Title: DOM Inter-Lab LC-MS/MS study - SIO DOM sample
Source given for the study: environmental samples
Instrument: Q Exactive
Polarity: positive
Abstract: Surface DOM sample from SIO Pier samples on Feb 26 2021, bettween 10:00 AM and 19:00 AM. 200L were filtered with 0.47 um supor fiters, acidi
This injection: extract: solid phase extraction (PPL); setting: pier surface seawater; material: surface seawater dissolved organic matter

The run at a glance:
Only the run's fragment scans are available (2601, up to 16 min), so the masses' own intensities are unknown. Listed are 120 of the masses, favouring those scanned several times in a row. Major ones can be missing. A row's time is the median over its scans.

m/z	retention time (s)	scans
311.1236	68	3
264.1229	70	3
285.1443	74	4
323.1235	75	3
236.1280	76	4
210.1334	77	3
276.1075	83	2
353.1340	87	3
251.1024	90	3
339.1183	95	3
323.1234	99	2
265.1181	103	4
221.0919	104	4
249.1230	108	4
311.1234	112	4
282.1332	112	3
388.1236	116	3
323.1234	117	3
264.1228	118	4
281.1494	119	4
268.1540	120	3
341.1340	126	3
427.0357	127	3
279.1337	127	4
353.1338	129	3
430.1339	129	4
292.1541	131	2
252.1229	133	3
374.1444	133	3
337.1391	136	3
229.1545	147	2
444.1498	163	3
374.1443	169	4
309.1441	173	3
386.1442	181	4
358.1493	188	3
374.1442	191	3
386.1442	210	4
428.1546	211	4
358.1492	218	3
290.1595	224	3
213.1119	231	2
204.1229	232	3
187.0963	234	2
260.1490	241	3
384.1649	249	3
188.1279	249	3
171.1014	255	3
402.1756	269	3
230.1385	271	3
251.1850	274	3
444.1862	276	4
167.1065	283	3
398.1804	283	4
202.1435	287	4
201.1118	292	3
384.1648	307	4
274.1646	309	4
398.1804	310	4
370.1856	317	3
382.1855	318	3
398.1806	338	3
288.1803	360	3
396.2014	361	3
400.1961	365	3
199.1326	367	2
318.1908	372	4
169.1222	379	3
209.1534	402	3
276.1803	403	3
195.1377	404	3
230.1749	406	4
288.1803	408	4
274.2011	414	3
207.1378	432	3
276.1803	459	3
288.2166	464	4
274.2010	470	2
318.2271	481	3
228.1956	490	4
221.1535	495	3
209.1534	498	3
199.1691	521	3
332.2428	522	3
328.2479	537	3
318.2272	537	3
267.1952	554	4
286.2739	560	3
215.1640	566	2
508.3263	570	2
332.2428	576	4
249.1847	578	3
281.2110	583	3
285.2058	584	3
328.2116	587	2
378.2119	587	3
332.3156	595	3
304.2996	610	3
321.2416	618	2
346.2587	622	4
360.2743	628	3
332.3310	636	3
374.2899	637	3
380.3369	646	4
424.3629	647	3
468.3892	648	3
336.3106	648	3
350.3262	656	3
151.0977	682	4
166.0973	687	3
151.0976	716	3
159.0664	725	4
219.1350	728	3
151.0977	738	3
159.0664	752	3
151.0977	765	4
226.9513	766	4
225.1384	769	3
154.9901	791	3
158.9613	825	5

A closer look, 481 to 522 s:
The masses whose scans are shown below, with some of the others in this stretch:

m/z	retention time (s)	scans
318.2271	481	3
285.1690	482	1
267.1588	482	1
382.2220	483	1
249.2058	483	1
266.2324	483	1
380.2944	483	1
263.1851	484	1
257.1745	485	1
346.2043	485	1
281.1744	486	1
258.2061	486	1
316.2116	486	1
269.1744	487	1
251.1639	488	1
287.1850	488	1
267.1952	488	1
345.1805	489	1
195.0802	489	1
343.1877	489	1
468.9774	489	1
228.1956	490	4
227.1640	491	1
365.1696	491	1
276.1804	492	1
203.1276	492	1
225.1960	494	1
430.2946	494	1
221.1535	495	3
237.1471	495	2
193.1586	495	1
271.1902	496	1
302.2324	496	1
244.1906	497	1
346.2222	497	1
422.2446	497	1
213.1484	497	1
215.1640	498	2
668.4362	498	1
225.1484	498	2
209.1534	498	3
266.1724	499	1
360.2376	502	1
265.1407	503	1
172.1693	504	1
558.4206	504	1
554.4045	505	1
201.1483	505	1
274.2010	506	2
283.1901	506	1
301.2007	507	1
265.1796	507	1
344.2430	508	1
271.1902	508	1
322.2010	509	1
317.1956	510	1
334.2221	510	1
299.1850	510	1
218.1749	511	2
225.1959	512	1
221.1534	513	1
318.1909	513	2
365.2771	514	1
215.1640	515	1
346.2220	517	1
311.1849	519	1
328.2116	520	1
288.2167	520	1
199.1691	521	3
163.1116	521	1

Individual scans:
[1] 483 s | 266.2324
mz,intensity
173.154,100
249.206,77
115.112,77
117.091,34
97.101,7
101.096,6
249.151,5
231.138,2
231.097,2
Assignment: Likely Tri(propylene glycol) butyl ether, CCCCOCC(C)OCC(C)OCC(C)O (C13H28O4, [M+NH4]+). (p = 0.71).
Fragment ions:
- 249.206 = C13H29O4+ loss of NH3
- 173.154 = C10H21O2+ (*C(C)COC(C)COCCCC)
- 117.091 = C6H13O2+ (*CC(C)OCC(C)O)
- 115.112 = C7H15O+ (*C(C)COCCCC)
- 101.096 = C6H13O+
- 97.101 = C7H13+
Structure candidates for C13H28O4 [M+NH4]+, most likely first:
- 71% Tri(propylene glycol) butyl ether, CCCCOCC(C)OCC(C)OCC(C)O
- 8% 3-[3-(3-butoxypropoxy)propoxy]propan-1-ol, CCCCOCCCOCCCOCCCO
- 21% none of these

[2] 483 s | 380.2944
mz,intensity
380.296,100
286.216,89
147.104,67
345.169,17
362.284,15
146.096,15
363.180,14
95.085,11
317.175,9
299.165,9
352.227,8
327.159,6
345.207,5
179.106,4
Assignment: Tentative composition C26H38NO+. (p = 0.79).
Fragment ions:
- 380.296 = precursor
- 362.284 = C26H36N+ loss of H2O
- 286.216 = C19H28NO+ loss of C7H10
- 147.104 = C10H13N+•
- 146.096 = C10H12N+
- 95.085 = C7H11+

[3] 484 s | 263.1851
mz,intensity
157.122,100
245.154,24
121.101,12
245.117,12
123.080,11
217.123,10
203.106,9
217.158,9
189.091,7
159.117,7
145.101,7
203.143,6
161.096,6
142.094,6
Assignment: Tentatively 2-[2-(2-hydroxyethoxy)ethoxy]ethyl heptanoate, CCCCCCC(=O)OCCOCCOCCO (C13H26O5, [M+H]+). (p = 0.70). Class: Fatty Acyls.
Fragment ions:
- 161.096 = C11H13O+
- 159.117 = C12H15+
- 157.122 = C9H17O2+
- 145.101 = C11H13+
Structure candidates for C13H26O5 [M+H]+, most likely first:
- 70% 2-[2-(2-hydroxyethoxy)ethoxy]ethyl heptanoate, CCCCCCC(=O)OCCOCCOCCO
- 30% none of these

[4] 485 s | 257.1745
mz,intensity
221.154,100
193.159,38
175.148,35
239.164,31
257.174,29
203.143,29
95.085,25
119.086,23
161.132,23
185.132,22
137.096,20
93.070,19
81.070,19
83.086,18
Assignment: Tentatively the lipid FA 14:2;O2 (C14H24O4, [M+H]+). (p = 0.64).
Fragment ions:
- 257.174 = precursor
- 239.164 = C14H23O3+ loss of H2O
- 221.154 = C14H21O2+ loss of 2 H2O
- 203.143 = C14H19O+ loss of 3 H2O
- 193.159 = C13H21O+ loss of CH2O2 + H2O
- 185.132 = C14H17+
- 175.148 = C13H19+
- 161.132 = C12H17+
- 137.096 = C9H13O+
- 119.086 = C9H11+
- 95.085 = C7H11+
- 93.070 = C7H9+
- 83.086 = C6H11+
- 81.070 = C6H9+

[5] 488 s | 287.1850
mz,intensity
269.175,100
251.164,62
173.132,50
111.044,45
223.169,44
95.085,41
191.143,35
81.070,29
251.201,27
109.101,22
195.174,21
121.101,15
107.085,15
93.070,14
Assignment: [M+H]+ of C15H26O5; a weak lead is 4-oxopentadecanedioic acid, O=C(O)CCCCCCCCCCC(=O)CCC(=O)O or something close to it. (p = 0.51).
Fragment ions:
- 269.175 = C15H25O4+ loss of H2O
- 251.164 = C15H23O3+ loss of 2 H2O
- 223.169 = C14H23O2+ loss of CH2O2 + H2O
- 195.174 = C13H23O+ loss of C2H4O4
- 191.143 = C13H19O+
- 173.132 = C13H17+
- 111.044 = C6H7O2+
- 109.101 = C8H13+
- 107.085 = C8H11+
- 95.085 = C7H11+
- 93.070 = C7H9+
- 81.070 = C6H9+
Structure candidates for C15H26O5 [M+H]+, most likely first:
- 33% 4-oxopentadecanedioic acid, O=C(O)CCCCCCCCCCC(=O)CCC(=O)O
- 67% none of these

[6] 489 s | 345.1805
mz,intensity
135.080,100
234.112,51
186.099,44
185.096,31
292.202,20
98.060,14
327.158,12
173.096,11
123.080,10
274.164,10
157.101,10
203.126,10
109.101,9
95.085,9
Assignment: Likely formula C19H24N2O4 ([M+H]+, ion C19H25N2O4+). (p = 0.75).
Fragment ions:
- 234.112 = C13H16NO3+
- 185.096 = C13H13O+
- 173.096 = C12H13O+
- 157.101 = C12H13+
- 135.080 = C9H11O+
- 109.101 = C8H13+
- 98.060 = C5H8NO+
- 95.085 = C7H11+

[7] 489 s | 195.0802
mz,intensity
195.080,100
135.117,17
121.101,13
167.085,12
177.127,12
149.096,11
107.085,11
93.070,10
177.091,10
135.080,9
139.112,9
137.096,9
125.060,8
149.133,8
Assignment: Tentative composition C14H11O+.

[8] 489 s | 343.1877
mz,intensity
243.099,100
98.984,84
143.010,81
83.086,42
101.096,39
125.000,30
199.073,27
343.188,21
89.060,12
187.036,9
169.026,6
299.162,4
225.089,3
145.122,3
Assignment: Tentatively bis(2-butoxyethyl) 2-hydroxyethyl phosphate, CCCCOCCOP(=O)(OCCO)OCCOCCCC (C14H31O7P, [M+H]+). (p = 0.63). Class: Organic phosphoric acids and derivatives.
Fragment ions:
- 343.188 = precursor
- 243.099 = C8H20O6P+
- 199.073 = C6H16O5P+
- 187.036 = C4H12O6P+
- 169.026 = C4H10O5P+
- 143.010 = C2H8O5P+
- 125.000 = C2H6O4P+
- 101.096 = C6H13O+
- 98.984 = H4O4P+
- 89.060 = C4H9O2+
- 83.086 = C6H11+
Structure candidates for C14H31O7P [M+H]+, most likely first:
- 63% bis(2-butoxyethyl) 2-hydroxyethyl phosphate, CCCCOCCOP(=O)(OCCO)OCCOCCCC
- 5% CCCCOCCOCCOP(=O)(O)OCCOCCCC (in silico)
- 32% none of these

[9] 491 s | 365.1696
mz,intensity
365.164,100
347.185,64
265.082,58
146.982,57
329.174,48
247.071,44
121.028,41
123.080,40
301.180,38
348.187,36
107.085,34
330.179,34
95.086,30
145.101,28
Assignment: Elutes with scan 8, and the two masses fit one molecule, C14H31O7P, as [M+H]+ there and [M+Na]+ here. That would make the ion C14H31NaO7P+.
Fragment ions:
- 265.082 = C8H19NaO6P+
- 247.071 = C8H17NaO5P+
- 146.982 = C2H5NaO4P+
- 145.101 = C11H13+
- 121.028 = C7H5O2+
- 107.085 = C8H11+
- 95.086 = C7H11+
Structure candidates for C14H31O7P [M+Na]+, most likely first:
- 18% bis(2-butoxyethyl) 2-hydroxyethyl phosphate, CCCCOCCOP(=O)(OCCO)OCCOCCCC
- 82% none of these

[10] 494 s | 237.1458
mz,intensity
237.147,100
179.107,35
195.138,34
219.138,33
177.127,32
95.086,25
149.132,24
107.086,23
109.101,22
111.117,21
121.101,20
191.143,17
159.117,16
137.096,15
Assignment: Likely formula C12H22O3 ([M+Na]+, ion C12H22NaO3+). This ion alone may not settle the call. (p = 0.83).
Fragment ions:
- 237.147 = precursor
- 195.138 = C12H19O2+
- 177.127 = C12H17O+
- 159.117 = C12H15+
- 149.132 = C11H17+
- 137.096 = C9H13O+
- 111.117 = C8H15+
- 109.101 = C8H13+
- 107.086 = C8H11+
- 95.086 = C7H11+

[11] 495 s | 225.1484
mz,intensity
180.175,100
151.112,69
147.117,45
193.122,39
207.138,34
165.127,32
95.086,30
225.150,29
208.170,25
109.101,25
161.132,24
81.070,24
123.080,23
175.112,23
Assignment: Likely formula C13H20O3 ([M+H]+, ion C13H21O3+). (p = 0.97).
Fragment ions:
- 225.150 = precursor
- 207.138 = C13H19O2+ loss of H2O
- 193.122 = C12H17O2+ loss of CH4O
- 175.112 = C12H15O+
- 165.127 = C11H17O+ loss of C2H4O2
- 161.132 = C12H17+ loss of CH2O2 + H2O
- 151.112 = C10H15O+ loss of C3H6O2
- 147.117 = C11H15+ loss of C2H6O3
- 109.101 = C8H13+
- 95.086 = C7H11+
- 81.070 = C6H9+

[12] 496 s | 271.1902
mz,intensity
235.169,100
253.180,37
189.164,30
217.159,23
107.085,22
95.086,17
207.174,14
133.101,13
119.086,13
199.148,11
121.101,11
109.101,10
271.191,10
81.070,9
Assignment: Tentatively the lipid FA 15:2;O2 (C15H26O4, [M+H]+). (p = 0.59).
Fragment ions:
- 271.191 = precursor
- 253.180 = C15H25O3+ loss of H2O
- 235.169 = C15H23O2+ loss of 2 H2O
- 217.159 = C15H21O+ loss of 3 H2O
- 207.174 = C14H23O+ loss of CH2O2 + H2O
- 199.148 = C15H19+
- 189.164 = C14H21+
- 133.101 = C10H13+
- 119.086 = C9H11+
- 109.101 = C8H13+
- 107.085 = C8H11+
- 95.086 = C7H11+
- 81.070 = C6H9+

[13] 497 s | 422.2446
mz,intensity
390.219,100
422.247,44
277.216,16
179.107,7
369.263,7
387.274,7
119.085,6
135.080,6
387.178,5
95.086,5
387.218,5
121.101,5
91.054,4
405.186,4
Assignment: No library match. Ranked ion formulas (unconfirmed): C23H37NO4P+ 0.10. Precursor loses CH4O to 390.219. By mass alone: 135.080 C9H11O+, 119.085 C9H11+, 95.086 C7H11+.

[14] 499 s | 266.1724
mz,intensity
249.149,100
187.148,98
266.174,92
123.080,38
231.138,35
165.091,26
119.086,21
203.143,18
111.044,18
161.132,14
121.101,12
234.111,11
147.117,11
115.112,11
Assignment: The ion is C13H25NNaO3+. This ion alone may not settle the call.

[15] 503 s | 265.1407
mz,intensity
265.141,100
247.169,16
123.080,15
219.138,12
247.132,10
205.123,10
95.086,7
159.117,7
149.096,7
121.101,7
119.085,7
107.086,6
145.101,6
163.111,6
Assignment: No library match. No confident formula. By mass alone: 107.086 C8H11+, 95.086 C7H11+.

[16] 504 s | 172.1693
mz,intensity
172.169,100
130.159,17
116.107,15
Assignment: Likely formula C10H21NO ([M+H]+, ion C10H22NO+). (p = 0.99). Class: Carboxylic acids and derivatives.
Fragment ions:
- 172.169 = precursor
- 130.159 = C8H20N+ loss of C2H2O
- 116.107 = C6H14NO+ loss of C4H8
Structure candidates for C10H21NO [M+H]+, most likely first:
- 39% N,N-Dibutylacetamide, CCCCN(CCCC)C(C)=O
- 61% none of these

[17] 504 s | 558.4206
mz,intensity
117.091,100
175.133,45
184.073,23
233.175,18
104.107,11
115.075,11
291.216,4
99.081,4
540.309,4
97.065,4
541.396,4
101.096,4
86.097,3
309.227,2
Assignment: Tentatively PPG (9), CC(O)COC(C)COC(C)COC(C)COC(C)COC(C)COC(C)COC(C)COC(C)CO (C27H56O10, [M+NH4]+). (p = 0.65). Class: Organooxygen compounds.
Fragment ions:
- 291.216 = C15H31O5+
- 233.175 = C12H25O4+
- 175.133 = C9H19O3+
- 117.091 = C6H13O2+
- 115.075 = C6H11O2+
Structure candidates for C27H56O10 [M+NH4]+, most likely first:
- 65% PPG (9), CC(O)COC(C)COC(C)COC(C)COC(C)COC(C)COC(C)COC(C)COC(C)CO
- 35% none of these

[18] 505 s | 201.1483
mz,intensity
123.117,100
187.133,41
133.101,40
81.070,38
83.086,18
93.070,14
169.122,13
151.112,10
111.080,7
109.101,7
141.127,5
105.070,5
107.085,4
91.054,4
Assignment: The ion is C11H21O3+. (p = 1.00).
Fragment ions:
- 187.133 = C10H19O3+ loss of CH2
- 169.122 = C10H17O2+ loss of CH4O
- 151.112 = C10H15O+
- 141.127 = C9H17O+ loss of C2H4O2
- 133.101 = C10H13+
- 123.117 = C9H15+ loss of C2H6O3
- 111.080 = C7H11O+ loss of C4H10O2
- 109.101 = C8H13+ loss of C3H8O3
- 107.085 = C8H11+
- 105.070 = C8H9+
- 93.070 = C7H9+
- 83.086 = C6H11+
- 81.070 = C6H9+

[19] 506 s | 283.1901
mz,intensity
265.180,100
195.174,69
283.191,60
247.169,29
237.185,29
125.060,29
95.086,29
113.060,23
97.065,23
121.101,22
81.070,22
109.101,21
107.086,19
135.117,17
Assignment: The ion is C16H27O4+. (p = 1.00).
Fragment ions:
- 283.191 = precursor
- 265.180 = C16H25O3+ loss of H2O
- 247.169 = C16H23O2+ loss of 2 H2O
- 237.185 = C15H25O2+ loss of CH2O2
- 195.174 = C13H23O+ loss of C3H4O3
- 135.117 = C10H15+
- 125.060 = C7H9O2+
- 113.060 = C6H9O2+
- 109.101 = C8H13+
- 107.086 = C8H11+
- 97.065 = C6H9O+
- 95.086 = C7H11+
- 81.070 = C6H9+

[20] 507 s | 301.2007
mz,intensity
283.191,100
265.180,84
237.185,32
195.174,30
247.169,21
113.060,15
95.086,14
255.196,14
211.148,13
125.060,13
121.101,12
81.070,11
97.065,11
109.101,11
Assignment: Likely formula C16H28O5 ([M+H]+, ion C16H29O5+). (p = 0.90).
Fragment ions:
- 283.191 = C16H27O4+ loss of H2O
- 265.180 = C16H25O3+ loss of 2 H2O
- 255.196 = C15H27O3+ loss of CH2O2
- 247.169 = C16H23O2+ loss of 3 H2O
- 237.185 = C15H25O2+ loss of CH2O2 + H2O
- 211.148 = C16H19+
- 195.174 = C13H23O+
- 125.060 = C7H9O2+
- 113.060 = C6H9O2+
- 109.101 = C8H13+
- 97.065 = C6H9O+
- 95.086 = C7H11+
- 81.070 = C6H9+
Structure candidates for C16H28O5 [M+H]+, most likely first:
- 13% 3-oxohexadecanedioic acid, O=C(O)CCCCCCCCCCCCC(=O)CC(=O)O
- 5% O=C(O)CCCCCCCCCCCC(=O)CCC(=O)O (in silico)
- 82% none of these

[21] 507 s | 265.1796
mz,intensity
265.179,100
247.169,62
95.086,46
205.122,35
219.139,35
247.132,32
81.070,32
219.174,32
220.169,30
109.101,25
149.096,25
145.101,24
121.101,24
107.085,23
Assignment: Comes out with scan 20, and the two masses fit one molecule, C16H28O5, as [M+H]+ there and [M+H-2H2O]+ here. The ion is then C16H25O3+.
Fragment ions:
- 265.179 = precursor
- 247.169 = C16H23O2+ loss of H2O
- 219.174 = C15H23O+ loss of CH2O2
- 219.139 = C14H19O2+ loss of C2H6O
- 205.122 = C13H17O2+ loss of C3H8O
- 149.096 = C10H13O+
- 145.101 = C11H13+
- 109.101 = C8H13+
- 107.085 = C8H11+
- 95.086 = C7H11+
- 81.070 = C6H9+

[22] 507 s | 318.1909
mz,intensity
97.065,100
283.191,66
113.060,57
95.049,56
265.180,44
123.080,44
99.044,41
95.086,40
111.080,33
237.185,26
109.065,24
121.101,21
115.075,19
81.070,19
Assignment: Likely formula C15H24O6 ([M+NH4]+, ion C15H28NO6+). (p = 0.81).
Fragment ions:
- 115.075 = C6H11O2+
- 113.060 = C6H9O2+
- 111.080 = C7H11O+
- 109.065 = C7H9O+
- 99.044 = C5H7O2+
- 97.065 = C6H9O+
- 95.086 = C7H11+
- 95.049 = C6H7O+
- 81.070 = C6H9+

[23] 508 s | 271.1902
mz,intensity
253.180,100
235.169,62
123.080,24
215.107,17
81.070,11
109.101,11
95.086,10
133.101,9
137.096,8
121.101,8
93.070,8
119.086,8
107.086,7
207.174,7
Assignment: Tentatively the lipid FA 15:2;O2 (C15H26O4, [M+H]+). (p = 0.58).
Fragment ions:
- 253.180 = C15H25O3+ loss of H2O
- 235.169 = C15H23O2+ loss of 2 H2O
- 207.174 = C14H23O+ loss of CH2O2 + H2O
- 137.096 = C9H13O+
- 133.101 = C10H13+
- 119.086 = C9H11+
- 109.101 = C8H13+
- 107.086 = C8H11+
- 95.086 = C7H11+
- 93.070 = C7H9+
- 81.070 = C6H9+

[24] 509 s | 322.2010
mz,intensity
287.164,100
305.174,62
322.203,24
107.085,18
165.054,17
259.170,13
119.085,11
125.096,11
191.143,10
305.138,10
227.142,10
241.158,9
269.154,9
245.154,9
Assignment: Likely formula C18H24O4 ([M+NH4]+, ion C18H28NO4+). (p = 0.93).
Fragment ions:
- 322.203 = precursor
- 305.174 = C18H25O4+ loss of NH3
- 287.164 = C18H23O3+ loss of H2O + NH3
- 269.154 = C18H21O2+ loss of 2 H2O + NH3
- 259.170 = C17H23O2+ loss of CH5NO2
- 245.154 = C16H21O2+ loss of C2H7NO2
- 241.158 = C17H21O+
- 227.142 = C16H19O+
- 191.143 = C13H19O+
- 165.054 = C9H9O3+
- 125.096 = C8H13O+
- 119.085 = C9H11+
- 107.085 = C8H11+
Structure candidates for C18H24O4 [M+NH4]+, most likely first:
- 14% CC1=CC(=O)C(C)(CCC(=O)O)C2C3CC4CC12CC4(C)O3
- 13% CC(C=CC1(O)C(C)=C(C2CC2)C(=O)CC1(C)C)=CC(=O)O
- 6% C=CCC1=C(C)C(O)(C=CC(C)=CC(=O)O)C(C)(C)CC1=O
- 6% CC12CCC34CC3(CC(=O)O)C(=O)CCC4C1(C)CCC2=O
- 61% none of these

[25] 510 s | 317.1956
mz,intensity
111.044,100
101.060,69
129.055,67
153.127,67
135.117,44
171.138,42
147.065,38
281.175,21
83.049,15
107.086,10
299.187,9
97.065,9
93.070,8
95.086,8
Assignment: Likely formula C16H28O6 ([M+H]+, ion C16H29O6+). (p = 0.97).
Fragment ions:
- 281.175 = C16H25O4+ loss of 2 H2O
- 171.138 = C10H19O2+
- 153.127 = C10H17O+
- 147.065 = C6H11O4+
- 135.117 = C10H15+
- 129.055 = C6H9O3+
- 111.044 = C6H7O2+
- 107.086 = C8H11+
- 101.060 = C5H9O2+
- 97.065 = C6H9O+
- 95.086 = C7H11+
- 93.070 = C7H9+
- 83.049 = C5H7O+

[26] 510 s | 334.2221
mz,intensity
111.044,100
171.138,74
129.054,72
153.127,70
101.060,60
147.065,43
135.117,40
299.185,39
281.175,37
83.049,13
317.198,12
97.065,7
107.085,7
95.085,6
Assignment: Elutes with scan 25, and the two masses fit one molecule, C16H28O6, as [M+H]+ there and [M+NH4]+ here. That would make the ion C16H32NO6+.
Fragment ions:
- 299.185 = C16H27O5+ loss of H2O + NH3
- 281.175 = C16H25O4+ loss of 2 H2O + NH3
- 171.138 = C10H19O2+
- 153.127 = C10H17O+
- 147.065 = C6H11O4+
- 135.117 = C10H15+
- 129.054 = C6H9O3+
- 111.044 = C6H7O2+
- 107.085 = C8H11+
- 101.060 = C5H9O2+
- 97.065 = C6H9O+
- 95.085 = C7H11+
- 83.049 = C5H7O+
Structure candidates for C16H28O6 [M+NH4]+, most likely first:
- 17% O=C(O)CCCCCCCCCOC(=O)CCCCC(=O)O (in silico)
- 83% none of these

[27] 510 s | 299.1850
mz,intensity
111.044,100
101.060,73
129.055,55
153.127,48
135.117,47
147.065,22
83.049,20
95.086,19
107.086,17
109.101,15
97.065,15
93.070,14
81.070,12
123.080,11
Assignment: Comes out with scan 25, and together they fit one molecule, C16H28O6, as [M+H]+ there and [M+H-H2O]+ here. That would make the ion C16H27O5+.
Fragment ions:
- 153.127 = C10H17O+
- 147.065 = C6H11O4+
- 135.117 = C10H15+
- 129.055 = C6H9O3+
- 111.044 = C6H7O2+
- 109.101 = C8H13+
- 107.086 = C8H11+
- 101.060 = C5H9O2+
- 97.065 = C6H9O+
- 95.086 = C7H11+
- 93.070 = C7H9+
- 83.049 = C5H7O+
- 81.070 = C6H9+

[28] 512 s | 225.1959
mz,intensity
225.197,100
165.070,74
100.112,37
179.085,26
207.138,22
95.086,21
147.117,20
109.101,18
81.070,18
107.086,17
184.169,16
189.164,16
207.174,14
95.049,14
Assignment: Tentative composition C13H25N2O+. A better scan would help confirm this. (p = 0.87).
Fragment ions:
- 225.197 = precursor
- 184.169 = C11H22NO+ loss of C2H3N
- 147.117 = C11H15+
- 109.101 = C8H13+
- 107.086 = C8H11+
- 100.112 = C6H14N+
- 95.086 = C7H11+
- 95.049 = C6H7O+
- 81.070 = C6H9+

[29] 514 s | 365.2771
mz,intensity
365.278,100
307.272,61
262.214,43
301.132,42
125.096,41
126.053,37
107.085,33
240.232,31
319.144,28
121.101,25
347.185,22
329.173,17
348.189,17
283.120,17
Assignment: [M+Na]+ of C19H38N2O3; a weak lead is Lauramidopropyl betaine, CCCCCCCCCCCC(=O)NCCC[N+](C)(C)CC(=O)[O-] or something close to it. (p = 0.62). Class: Carboxylic acids and derivatives.
Fragment ions:
- 365.278 = precursor
- 307.272 = C17H36N2NaO+ loss of C2H2O2
- 262.214 = C15H29NNaO+
- 240.232 = C15H30NO+
- 126.053 = C4H9NNaO2+
- 125.096 = C8H13O+
- 107.085 = C8H11+

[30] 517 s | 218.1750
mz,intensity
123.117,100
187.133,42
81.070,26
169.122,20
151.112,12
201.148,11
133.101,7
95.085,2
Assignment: The ion is C11H24NO3+. (p = 1.00). Class: Fatty Acyls.
Fragment ions:
- 201.148 = C11H21O3+ loss of NH3
- 187.133 = C10H19O3+ loss of CH5N
- 169.122 = C10H17O2+
- 151.112 = C10H15O+
- 133.101 = C10H13+
- 123.117 = C9H15+
- 81.070 = C6H9+

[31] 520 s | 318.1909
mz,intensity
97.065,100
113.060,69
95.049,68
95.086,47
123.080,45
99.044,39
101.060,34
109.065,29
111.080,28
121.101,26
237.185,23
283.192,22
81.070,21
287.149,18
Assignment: Likely formula C15H24O6 ([M+NH4]+, ion C15H28NO6+). (p = 0.86).
Fragment ions:
- 287.149 = C14H23O6+ loss of CH5N
- 113.060 = C6H9O2+
- 111.080 = C7H11O+
- 109.065 = C7H9O+
- 101.060 = C5H9O2+
- 99.044 = C5H7O2+
- 97.065 = C6H9O+
- 95.086 = C7H11+
- 95.049 = C6H7O+
- 81.070 = C6H9+

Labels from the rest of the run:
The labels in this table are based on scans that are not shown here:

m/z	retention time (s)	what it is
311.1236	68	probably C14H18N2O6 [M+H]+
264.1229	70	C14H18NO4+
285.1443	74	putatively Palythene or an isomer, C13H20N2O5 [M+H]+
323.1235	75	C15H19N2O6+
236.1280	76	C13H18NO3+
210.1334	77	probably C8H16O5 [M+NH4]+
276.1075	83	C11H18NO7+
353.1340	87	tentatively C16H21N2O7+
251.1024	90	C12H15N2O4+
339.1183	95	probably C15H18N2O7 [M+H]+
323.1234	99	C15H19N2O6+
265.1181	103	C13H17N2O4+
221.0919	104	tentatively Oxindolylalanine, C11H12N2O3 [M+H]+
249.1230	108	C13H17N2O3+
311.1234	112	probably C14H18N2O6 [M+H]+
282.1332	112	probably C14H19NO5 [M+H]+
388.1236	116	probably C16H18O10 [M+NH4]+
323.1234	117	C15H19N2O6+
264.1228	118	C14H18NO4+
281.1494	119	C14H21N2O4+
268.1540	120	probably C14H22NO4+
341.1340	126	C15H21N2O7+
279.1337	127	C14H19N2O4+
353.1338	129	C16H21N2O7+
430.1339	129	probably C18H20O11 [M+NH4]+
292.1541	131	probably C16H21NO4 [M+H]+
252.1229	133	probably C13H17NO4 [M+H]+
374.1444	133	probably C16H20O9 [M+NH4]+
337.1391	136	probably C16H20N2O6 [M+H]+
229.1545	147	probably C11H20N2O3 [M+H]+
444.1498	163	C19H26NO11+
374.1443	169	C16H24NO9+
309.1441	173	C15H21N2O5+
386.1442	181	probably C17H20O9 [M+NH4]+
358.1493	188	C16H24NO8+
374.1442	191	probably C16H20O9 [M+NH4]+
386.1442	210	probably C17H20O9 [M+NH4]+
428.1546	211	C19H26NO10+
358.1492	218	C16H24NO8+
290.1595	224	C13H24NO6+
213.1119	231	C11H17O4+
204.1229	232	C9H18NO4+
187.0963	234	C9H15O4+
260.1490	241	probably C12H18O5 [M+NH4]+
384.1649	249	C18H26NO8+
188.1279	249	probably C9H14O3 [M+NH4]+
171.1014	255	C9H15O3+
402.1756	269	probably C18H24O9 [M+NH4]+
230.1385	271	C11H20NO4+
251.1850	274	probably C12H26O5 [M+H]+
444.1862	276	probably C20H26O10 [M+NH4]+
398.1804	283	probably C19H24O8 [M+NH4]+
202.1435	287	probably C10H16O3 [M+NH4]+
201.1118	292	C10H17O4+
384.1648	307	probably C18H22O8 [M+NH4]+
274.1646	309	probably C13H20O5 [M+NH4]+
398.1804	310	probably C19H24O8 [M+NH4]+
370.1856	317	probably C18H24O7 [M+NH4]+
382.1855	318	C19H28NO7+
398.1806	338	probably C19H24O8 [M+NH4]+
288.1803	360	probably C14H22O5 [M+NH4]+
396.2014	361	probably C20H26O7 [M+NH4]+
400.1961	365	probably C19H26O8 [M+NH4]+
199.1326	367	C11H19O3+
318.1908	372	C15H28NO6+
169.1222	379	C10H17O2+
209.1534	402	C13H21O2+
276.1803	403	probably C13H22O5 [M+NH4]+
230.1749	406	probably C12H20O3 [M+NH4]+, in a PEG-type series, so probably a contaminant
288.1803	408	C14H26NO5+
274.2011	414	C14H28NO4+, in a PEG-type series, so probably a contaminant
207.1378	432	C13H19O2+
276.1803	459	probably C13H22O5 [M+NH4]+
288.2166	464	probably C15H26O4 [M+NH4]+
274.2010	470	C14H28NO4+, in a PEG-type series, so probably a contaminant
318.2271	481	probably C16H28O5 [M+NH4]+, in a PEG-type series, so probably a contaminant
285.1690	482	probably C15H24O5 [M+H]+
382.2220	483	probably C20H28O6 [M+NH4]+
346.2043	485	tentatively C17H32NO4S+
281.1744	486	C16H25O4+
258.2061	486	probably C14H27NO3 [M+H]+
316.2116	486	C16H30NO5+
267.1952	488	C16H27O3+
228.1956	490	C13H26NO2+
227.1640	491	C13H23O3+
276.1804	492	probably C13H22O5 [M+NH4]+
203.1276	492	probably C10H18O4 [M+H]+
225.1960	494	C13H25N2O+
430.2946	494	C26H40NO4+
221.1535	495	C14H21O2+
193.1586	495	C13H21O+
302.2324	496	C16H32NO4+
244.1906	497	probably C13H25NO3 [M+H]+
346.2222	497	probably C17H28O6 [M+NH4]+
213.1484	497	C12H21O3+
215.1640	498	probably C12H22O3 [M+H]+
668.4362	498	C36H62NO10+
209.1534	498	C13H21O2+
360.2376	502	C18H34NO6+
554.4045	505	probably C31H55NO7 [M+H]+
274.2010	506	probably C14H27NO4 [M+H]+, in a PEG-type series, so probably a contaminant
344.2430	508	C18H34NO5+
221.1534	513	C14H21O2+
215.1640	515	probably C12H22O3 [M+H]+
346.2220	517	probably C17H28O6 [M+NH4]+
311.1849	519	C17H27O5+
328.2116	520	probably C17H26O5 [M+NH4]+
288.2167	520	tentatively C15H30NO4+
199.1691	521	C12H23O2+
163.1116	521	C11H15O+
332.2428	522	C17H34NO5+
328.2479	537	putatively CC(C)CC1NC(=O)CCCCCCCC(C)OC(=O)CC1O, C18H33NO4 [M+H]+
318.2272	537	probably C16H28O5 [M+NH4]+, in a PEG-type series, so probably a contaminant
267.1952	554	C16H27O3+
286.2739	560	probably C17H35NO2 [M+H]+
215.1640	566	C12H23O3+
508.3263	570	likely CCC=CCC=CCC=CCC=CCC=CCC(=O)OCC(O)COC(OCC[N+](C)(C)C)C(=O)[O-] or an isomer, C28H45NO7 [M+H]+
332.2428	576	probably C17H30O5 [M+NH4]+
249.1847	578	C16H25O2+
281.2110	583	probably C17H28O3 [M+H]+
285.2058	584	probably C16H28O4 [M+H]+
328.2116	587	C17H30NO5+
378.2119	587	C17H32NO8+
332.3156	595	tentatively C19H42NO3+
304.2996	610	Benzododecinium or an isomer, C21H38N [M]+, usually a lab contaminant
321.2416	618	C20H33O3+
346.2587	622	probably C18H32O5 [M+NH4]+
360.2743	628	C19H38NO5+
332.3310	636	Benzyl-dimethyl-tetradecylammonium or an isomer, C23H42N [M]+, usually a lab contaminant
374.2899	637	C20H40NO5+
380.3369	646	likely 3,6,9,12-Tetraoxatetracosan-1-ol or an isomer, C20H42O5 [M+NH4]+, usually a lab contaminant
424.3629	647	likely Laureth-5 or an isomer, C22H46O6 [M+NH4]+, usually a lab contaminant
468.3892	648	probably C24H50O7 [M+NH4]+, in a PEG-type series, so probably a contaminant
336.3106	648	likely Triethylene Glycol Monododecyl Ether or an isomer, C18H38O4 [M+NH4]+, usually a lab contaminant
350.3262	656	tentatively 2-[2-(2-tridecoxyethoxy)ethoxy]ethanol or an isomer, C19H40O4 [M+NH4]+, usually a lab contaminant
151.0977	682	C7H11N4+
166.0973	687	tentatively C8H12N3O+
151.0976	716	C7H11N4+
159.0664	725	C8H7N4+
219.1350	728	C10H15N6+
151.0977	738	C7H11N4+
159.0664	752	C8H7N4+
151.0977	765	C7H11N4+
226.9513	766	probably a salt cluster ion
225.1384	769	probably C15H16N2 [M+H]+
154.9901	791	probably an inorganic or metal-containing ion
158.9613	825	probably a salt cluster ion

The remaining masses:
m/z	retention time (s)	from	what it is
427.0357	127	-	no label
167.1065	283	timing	probably [M+H-H2O]+ of the molecule that gives 202.1435 (C10H16O3)
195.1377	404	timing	probably [M+H-H2O]+ of the molecule that gives 230.1749 (C12H20O3), in a PEG-type series, so probably a contaminant
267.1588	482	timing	probably [M+H-H2O]+ of the molecule that gives 285.1690 (C15H24O5)
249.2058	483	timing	probably [M+H]+ of the molecule that gives 266.2324 (likely Tri(propylene glycol) butyl ether), usually a lab contaminant
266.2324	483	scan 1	likely Tri(propylene glycol) butyl ether, C13H28O4 [M+NH4]+, usually a lab contaminant
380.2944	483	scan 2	tentatively C26H38NO+
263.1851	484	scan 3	tentatively 2-[2-(2-hydroxyethoxy)ethoxy]ethyl heptanoate, C13H26O5 [M+H]+, usually a lab contaminant
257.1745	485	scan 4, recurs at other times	tentatively FA 14:2;O2, C14H24O4 [M+H]+ (perhaps background, or a peak's tail)
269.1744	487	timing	probably [M+H-H2O]+ of the molecule that gives 287.1850 (tentatively 4-oxopentadecanedioic acid or an isomer)
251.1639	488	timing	probably [M+H-2H2O]+ of the molecule that gives 287.1850 (tentatively 4-oxopentadecanedioic acid or an isomer)
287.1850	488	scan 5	tentatively 4-oxopentadecanedioic acid or an isomer, C15H26O5 [M+H]+
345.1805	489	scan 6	probably C19H24N2O4 [M+H]+
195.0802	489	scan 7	tentatively C14H11O+
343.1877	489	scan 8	tentatively bis(2-butoxyethyl) 2-hydroxyethyl phosphate, C14H31O7P [M+H]+, usually a lab contaminant
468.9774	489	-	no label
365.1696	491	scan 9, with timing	probably [M+Na]+ of the molecule that gives 343.1877 (tentatively bis(2-butoxyethyl) 2-hydroxyethyl phosphate), usually a lab contaminant
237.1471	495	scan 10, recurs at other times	probably C12H22O3 [M+Na]+ (perhaps background, or a peak's tail)
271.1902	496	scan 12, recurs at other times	tentatively FA 15:2;O2, C15H26O4 [M+H]+ (perhaps background, or a peak's tail)
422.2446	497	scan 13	no label
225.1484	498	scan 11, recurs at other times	probably C13H20O3 [M+H]+ (perhaps background, or a peak's tail)
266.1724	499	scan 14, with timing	probably [M+Na]+ of the molecule that gives 244.1906 (C13H25NO3)
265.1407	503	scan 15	no label
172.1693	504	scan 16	probably C10H21NO [M+H]+
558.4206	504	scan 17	tentatively PPG (9), C27H56O10 [M+NH4]+, usually a lab contaminant
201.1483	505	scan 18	C11H21O3+
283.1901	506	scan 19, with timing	probably [M+H-H2O]+ of the molecule that gives 301.2007 (C16H28O5)
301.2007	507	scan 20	probably C16H28O5 [M+H]+
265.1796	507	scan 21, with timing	probably [M+H-2H2O]+ of the molecule that gives 301.2007 (C16H28O5)
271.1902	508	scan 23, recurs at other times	tentatively FA 15:2;O2, C15H26O4 [M+H]+ (perhaps background, or a peak's tail)
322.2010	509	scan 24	probably C18H24O4 [M+NH4]+
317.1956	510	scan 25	probably C16H28O6 [M+H]+
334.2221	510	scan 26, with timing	probably [M+NH4]+ of the molecule that gives 317.1956 (C16H28O6)
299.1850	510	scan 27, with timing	probably [M+H-H2O]+ of the molecule that gives 317.1956 (C16H28O6)
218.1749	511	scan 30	C11H24NO3+
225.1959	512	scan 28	tentatively C13H25N2O+
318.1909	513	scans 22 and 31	probably C15H24O6 [M+NH4]+
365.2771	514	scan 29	tentatively Lauramidopropyl betaine or an isomer, C19H38N2O3 [M+Na]+, usually a lab contaminant

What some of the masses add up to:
- At 287 s, 2 masses probably come from one molecule, C10H16O3: 202.1435 [M+NH4]+ and 167.1065 [M+H-H2O]+.
- At 406 s, 2 masses probably come from one molecule, C12H20O3, in a PEG-type series, so probably a contaminant: 230.1749 [M+NH4]+ and 195.1377 [M+H-H2O]+.
- At 482 s, 2 masses probably come from one molecule, C15H24O5: 285.1690 [M+H]+ and 267.1588 [M+H-H2O]+.
- At 483 s, 2 masses probably come from one molecule, likely Tri(propylene glycol) butyl ether (C13H28O4), usually a lab contaminant: 266.2324 [M+NH4]+ and 249.2058 [M+H]+.
- At 488 s, 3 masses probably come from one molecule, tentatively 4-oxopentadecanedioic acid or an isomer (C15H26O5): 287.1850 [M+H]+, 269.1744 [M+H-H2O]+ and 251.1639 [M+H-2H2O]+.
- At 489 s, 2 masses probably come from one molecule, tentatively bis(2-butoxyethyl) 2-hydroxyethyl phosphate (C14H31O7P), usually a lab contaminant: 343.1877 [M+H]+ and 365.1696 [M+Na]+.
- At 497 s, 2 masses probably come from one molecule, C13H25NO3: 244.1906 [M+H]+ and 266.1724 [M+Na]+.
- At 507 s, 3 masses probably come from one molecule, C16H28O5: 301.2007 [M+H]+, 283.1901 [M+H-H2O]+ and 265.1796 [M+H-2H2O]+.
- At 510 s, 3 masses probably come from one molecule, C16H28O6: 317.1956 [M+H]+, 334.2221 [M+NH4]+ and 299.1850 [M+H-H2O]+.